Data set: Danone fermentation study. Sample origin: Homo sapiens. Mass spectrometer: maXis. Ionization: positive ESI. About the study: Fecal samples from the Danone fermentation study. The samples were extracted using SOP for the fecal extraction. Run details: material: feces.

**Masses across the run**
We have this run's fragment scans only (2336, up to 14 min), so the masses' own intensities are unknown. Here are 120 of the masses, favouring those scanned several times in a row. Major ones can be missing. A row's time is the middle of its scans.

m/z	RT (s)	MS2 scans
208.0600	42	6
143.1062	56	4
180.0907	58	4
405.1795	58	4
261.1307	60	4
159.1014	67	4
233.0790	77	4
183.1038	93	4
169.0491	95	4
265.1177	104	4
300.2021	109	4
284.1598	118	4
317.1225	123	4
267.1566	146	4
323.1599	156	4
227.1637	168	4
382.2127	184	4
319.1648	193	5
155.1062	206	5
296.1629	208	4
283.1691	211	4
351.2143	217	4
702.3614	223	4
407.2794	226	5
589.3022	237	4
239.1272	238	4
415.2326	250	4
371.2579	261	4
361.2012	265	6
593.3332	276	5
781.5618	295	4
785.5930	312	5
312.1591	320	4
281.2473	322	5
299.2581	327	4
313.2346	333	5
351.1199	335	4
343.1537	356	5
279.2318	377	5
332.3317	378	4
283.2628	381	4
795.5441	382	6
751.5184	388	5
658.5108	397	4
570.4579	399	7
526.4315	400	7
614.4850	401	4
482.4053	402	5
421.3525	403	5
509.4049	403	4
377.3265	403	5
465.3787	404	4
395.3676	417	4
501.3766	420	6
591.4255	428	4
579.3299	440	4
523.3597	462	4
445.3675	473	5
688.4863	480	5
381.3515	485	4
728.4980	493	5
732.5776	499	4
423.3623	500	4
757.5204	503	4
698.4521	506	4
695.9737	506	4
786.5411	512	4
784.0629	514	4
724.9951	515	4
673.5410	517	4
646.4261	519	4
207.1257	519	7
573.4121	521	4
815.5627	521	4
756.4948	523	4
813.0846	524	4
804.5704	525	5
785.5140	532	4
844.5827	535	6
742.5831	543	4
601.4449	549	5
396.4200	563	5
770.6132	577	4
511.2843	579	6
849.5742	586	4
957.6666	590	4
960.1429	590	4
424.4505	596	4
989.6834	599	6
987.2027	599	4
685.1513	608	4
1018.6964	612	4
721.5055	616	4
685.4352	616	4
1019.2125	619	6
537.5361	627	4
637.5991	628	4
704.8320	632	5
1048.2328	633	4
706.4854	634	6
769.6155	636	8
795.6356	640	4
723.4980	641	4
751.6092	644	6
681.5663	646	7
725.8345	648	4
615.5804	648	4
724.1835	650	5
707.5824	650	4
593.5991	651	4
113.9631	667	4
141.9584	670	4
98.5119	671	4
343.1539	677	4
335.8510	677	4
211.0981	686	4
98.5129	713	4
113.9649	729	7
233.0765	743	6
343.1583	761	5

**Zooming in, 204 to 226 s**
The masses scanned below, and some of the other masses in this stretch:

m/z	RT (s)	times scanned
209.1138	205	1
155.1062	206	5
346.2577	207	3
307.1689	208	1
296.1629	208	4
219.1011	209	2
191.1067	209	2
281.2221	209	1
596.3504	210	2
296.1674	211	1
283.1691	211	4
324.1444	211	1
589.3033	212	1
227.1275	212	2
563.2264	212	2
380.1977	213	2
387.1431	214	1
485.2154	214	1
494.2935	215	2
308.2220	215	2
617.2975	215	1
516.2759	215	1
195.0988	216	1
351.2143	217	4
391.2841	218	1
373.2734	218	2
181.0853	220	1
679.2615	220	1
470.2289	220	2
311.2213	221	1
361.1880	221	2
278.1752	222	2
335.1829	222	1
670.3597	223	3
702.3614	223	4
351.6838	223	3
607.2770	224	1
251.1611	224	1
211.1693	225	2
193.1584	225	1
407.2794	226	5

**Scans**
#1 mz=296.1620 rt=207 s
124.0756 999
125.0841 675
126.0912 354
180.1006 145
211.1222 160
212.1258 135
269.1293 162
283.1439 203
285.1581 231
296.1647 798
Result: Low-mass fragments fit 126.0912 C7H12NO+, 124.0756 C7H10NO+.

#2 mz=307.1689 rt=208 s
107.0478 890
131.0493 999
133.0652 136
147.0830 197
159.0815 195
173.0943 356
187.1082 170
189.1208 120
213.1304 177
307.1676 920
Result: Tentative composition C21H23O2+. This scan alone may not settle the call.

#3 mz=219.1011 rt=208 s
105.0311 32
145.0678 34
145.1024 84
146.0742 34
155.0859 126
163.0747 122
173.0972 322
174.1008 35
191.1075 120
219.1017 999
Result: Ion formula C13H15O3+; adduct and structure open. This scan alone may not settle the call.

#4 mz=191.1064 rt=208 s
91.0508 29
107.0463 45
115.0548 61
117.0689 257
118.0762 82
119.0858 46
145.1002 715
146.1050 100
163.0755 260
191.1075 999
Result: Ion formula C12H15O2+; adduct and structure open. This scan alone may not settle the call. Estimated probability 0.95.
Annotated peaks: 115.0548 C9H7+ (C3H8O2 lost); 117.0689 C9H9+ (C3H6O2 lost); 119.0858 C9H11+ (C3H4O2 lost); 145.1002 C11H13+ (CH2O2 lost); 163.0755 C10H11O2+ (C2H4 lost); 191.1075 C12H15O2+ (precursor)

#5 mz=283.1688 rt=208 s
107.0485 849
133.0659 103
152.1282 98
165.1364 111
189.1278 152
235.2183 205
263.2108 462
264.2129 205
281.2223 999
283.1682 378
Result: Tentative composition C19H23O2+. This scan alone may not settle the call.

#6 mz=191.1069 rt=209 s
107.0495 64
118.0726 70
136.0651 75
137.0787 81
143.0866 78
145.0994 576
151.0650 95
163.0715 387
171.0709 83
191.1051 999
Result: Tentative composition C12H15O2+.

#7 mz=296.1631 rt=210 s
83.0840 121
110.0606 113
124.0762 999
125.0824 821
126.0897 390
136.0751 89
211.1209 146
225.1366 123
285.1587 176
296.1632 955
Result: Tentative composition C19H22NO2+. This scan alone may not settle the call. Estimated probability 0.76.
Annotated peaks: 110.0606 C6H8NO+; 124.0762 C7H10NO+; 136.0751 C8H10NO+; 296.1632 C19H22NO2+ (precursor)

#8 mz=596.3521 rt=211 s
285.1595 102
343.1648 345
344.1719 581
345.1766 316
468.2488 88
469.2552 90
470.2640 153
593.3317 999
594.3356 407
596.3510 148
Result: Tentative composition C33H47N4O6+. The selected precursor is its M+1 isotope peak. Estimated probability 0.57.

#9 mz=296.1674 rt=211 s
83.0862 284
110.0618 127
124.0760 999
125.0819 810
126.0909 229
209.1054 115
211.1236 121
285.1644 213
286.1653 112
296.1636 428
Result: Low-mass fragments fit 126.0909 C7H12NO+, 125.0819 C5H9N4+, 124.0760 C7H10NO+.

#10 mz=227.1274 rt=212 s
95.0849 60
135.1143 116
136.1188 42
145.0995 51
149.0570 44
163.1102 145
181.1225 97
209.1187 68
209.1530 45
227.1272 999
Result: Ion formula C12H19O4+; adduct and structure open. This scan alone may not settle the call.

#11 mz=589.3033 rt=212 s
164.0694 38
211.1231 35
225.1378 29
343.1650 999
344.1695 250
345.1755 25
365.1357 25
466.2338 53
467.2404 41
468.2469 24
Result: Tentatively C=CC1=C(C)C(CC2=NC(=Cc3[nH]c(CC4NC(=O)C(C)=C4CC)c(C)c3CCC(=O)O)C(CCC(=O)O)=C2C)NC1=O (C33H40N4O6, [M+H]+). Estimated probability 0.55. Likely class: Tetrapyrroles and derivatives.
Annotated peaks: 343.1650 C19H23N2O4+
Chance of each structure for C33H40N4O6 [M+H]+: C=CC1=C(C)C(CC2=NC(=Cc3[nH]c(CC4NC(=O)C(C)=C4CC)c(C)c3CCC(=O)O)C(CCC(=O)O)=C2C)NC1=O 0.55; not listed 0.45

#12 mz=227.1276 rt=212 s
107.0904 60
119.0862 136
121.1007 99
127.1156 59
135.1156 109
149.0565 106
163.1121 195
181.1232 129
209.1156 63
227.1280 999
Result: Ion formula C12H19O4+; adduct and structure open.

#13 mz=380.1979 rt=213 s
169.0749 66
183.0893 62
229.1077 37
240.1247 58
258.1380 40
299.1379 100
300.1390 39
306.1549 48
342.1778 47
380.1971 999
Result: No annotation.

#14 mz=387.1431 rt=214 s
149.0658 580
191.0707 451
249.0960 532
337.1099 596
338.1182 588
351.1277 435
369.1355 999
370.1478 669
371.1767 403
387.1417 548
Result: Unassigned.

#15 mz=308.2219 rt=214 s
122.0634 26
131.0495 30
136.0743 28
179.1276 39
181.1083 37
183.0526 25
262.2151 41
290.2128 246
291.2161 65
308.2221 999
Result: C18H30NO3+; most likely C18H29NO3 as [M+H]+. No structure assigned.

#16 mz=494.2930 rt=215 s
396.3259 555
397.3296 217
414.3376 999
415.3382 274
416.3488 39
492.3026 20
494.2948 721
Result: Tentative composition C27H44NO5S+. This scan alone may not settle the call.

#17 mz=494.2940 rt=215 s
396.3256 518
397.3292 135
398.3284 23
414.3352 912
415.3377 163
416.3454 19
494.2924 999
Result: C27H44NO5S+; most likely C27H43NO5S as [M+H]+. No structure assigned. Estimated probability 0.81.
Annotated peaks: 396.3256 C27H42NO+ (H2O4S lost); 414.3352 C27H44NO2+ (SO3 lost); 494.2924 C27H44NO5S+ (precursor)

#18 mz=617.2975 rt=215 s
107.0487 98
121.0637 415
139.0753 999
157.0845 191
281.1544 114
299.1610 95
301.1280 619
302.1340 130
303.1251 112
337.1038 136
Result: Tentative composition C33H45O11+. This scan alone may not settle the call. Estimated probability 0.77.
Annotated peaks: 107.0487 C7H7O+; 121.0637 C8H9O+; 139.0753 C8H11O2+; 301.1280 C14H21O7+

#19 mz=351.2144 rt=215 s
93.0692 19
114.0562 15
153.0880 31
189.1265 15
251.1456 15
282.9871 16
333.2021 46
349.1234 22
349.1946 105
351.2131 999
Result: Tentative composition C18H32NaO5+. This scan alone may not settle the call.

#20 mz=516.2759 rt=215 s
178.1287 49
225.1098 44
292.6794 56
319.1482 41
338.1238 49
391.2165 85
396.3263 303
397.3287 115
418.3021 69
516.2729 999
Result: Comes out with scan 17, and together they fit one molecule, C27H43NO5S, as [M+H]+ there and [M+Na]+ here. So this ion is probably C27H43NNaO5S+.

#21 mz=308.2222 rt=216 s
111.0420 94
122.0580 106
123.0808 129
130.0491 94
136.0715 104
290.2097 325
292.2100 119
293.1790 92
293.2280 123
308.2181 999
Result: Low-mass fragments fit 130.0491 C5H8NO3+, 123.0808 C8H11O+.

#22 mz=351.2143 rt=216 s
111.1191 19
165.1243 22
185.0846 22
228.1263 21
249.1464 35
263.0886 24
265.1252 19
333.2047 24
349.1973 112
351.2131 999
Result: Tentative composition C18H32NaO5+. This scan alone may not settle the call.

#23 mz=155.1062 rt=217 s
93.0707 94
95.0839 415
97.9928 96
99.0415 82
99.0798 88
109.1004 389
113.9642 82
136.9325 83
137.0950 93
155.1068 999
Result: Ion formula C9H15O2+; adduct and structure open.

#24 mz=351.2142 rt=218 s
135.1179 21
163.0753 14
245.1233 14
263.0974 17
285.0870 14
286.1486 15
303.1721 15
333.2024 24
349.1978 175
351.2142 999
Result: Tentative composition C18H32NaO5+. This scan alone may not settle the call.

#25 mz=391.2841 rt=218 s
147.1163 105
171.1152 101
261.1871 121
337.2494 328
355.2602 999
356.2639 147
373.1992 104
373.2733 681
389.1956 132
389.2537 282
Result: Ion formula C24H39O4+; adduct and structure open.

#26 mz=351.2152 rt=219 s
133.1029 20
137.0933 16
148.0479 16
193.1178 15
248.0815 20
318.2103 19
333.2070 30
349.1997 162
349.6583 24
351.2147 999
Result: Tentative composition C20H31O5+. This scan alone may not settle the call.

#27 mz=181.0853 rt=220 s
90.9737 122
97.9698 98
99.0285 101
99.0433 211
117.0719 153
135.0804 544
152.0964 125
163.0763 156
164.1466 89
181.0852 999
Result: Ion formula C10H13O3+; adduct and structure open.

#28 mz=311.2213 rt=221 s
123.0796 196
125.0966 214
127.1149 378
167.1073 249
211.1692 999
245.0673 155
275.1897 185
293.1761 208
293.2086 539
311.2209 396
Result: C18H31O4+; most likely C18H30O4 as [M+H]+. No structure assigned.

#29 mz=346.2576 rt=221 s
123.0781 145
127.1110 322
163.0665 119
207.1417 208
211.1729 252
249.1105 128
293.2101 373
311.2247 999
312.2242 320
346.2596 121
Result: Tentative composition C18H36NO5+. This scan alone may not settle the call.

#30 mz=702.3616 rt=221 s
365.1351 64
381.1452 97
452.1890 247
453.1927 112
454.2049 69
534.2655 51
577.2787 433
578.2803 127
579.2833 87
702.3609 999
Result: No annotation.

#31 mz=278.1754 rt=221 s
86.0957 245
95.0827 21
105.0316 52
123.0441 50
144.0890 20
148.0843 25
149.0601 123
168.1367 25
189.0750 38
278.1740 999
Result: C16H24NO3+; most likely C16H23NO3 as [M+H]+. No structure assigned. Estimated probability 0.77.
Annotated peaks: 86.0957 C5H12N+; 123.0441 C7H7O2+; 149.0601 C9H9O2+; 278.1740 C16H24NO3+ (precursor)
Chance of each structure for C16H23NO3 [M+H]+: O=C(CCCCc1ccc(O)c(O)c1)N1CCCCC1 0.22; not listed 0.78

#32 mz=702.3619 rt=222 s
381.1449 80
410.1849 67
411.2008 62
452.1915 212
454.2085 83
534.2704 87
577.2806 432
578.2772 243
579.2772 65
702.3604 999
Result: Unknown.

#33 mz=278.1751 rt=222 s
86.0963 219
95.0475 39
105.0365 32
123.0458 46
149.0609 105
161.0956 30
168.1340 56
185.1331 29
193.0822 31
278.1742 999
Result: Ion formula C16H24NO3+; adduct and structure open.

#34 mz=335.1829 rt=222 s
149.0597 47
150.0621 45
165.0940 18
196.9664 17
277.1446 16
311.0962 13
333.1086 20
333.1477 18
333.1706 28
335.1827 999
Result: Tentative composition C17H28NaO5+. Another ion of the same compound would help confirm this.

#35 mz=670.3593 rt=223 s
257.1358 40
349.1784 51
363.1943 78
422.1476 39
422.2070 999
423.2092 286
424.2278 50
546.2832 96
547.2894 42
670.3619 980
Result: Tentative composition C38H48N5O6+. Estimated probability 0.57.
Annotated peaks: 349.1784 C23H25O3+; 363.1943 C24H27O3+; 422.2070 C24H28N3O4+; 424.2278 C29H30NO2+; 546.2832 C33H40NO6+; 670.3619 C38H48N5O6+ (precursor)

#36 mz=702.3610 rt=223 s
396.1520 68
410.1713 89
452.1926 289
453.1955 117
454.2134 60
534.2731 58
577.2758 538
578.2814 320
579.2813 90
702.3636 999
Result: Not annotated.

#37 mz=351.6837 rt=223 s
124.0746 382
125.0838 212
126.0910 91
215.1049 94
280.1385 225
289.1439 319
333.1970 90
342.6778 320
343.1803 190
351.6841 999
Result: Low-mass fragments fit 126.0910 C7H12NO+.

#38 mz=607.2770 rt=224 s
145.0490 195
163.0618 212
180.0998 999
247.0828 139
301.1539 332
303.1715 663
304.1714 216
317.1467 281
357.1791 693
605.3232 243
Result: Ion formula C31H43O12+; adduct and structure open. This scan alone may not settle the call.

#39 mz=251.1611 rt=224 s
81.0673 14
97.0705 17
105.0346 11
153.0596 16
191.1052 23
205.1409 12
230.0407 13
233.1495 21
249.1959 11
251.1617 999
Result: Tentative composition C13H24NaO3+. This scan alone may not settle the call.

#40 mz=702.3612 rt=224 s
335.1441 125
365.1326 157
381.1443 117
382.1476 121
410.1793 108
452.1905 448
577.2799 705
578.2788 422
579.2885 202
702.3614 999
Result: Unassigned.

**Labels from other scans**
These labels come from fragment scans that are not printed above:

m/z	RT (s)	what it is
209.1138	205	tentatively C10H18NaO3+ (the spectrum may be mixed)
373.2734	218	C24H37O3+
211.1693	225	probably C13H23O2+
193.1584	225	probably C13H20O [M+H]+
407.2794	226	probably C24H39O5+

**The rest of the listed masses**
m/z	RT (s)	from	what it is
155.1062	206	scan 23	probably C9H15O2+
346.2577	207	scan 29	tentatively C18H36NO5+
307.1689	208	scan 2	tentatively C21H23O2+
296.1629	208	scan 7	tentatively C19H22NO2+
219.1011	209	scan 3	probably C13H15O3+
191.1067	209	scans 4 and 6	probably C12H15O2+
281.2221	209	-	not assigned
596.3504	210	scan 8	perhaps an isotope peak of C33H47N4O6+
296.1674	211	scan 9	not assigned
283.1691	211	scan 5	tentatively C19H23O2+
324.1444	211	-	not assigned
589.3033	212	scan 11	tentatively C=CC1=C(C)C(CC2=NC(=Cc3[nH]c(CC4NC(=O)C(C)=C4CC)c(C)c3CCC(=O)O)C(CCC(=O)O)=C2C)NC1=O, C33H40N4O6 [M+H]+
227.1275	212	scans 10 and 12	probably C12H19O4+
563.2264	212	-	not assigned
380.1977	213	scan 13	not assigned
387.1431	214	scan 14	not assigned
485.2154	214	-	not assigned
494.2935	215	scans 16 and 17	probably C27H43NO5S [M+H]+
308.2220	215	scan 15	probably C18H29NO3 [M+H]+
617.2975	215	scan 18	tentatively C33H45O11+
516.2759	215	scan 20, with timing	probably [M+Na]+ of the molecule that gives 494.2935 (C27H43NO5S)
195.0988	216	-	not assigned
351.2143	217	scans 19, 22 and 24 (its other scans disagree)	tentatively C18H32NaO5+
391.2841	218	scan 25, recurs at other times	probably C24H39O4+ (perhaps background, or a peak's tail)
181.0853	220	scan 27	probably C10H13O3+
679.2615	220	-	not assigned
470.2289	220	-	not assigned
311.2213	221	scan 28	probably C18H30O4 [M+H]+
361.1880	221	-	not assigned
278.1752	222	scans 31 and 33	probably C16H23NO3 [M+H]+
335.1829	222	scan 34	tentatively C17H28NaO5+
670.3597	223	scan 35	tentatively C38H48N5O6+
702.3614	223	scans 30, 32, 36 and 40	not assigned
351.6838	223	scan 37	not assigned
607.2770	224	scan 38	probably C31H43O12+
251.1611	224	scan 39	tentatively C13H24NaO3+

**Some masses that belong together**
- At 215 s, 2 masses probably come from one molecule, C27H43NO5S: 494.2935 [M+H]+ and 516.2759 [M+Na]+.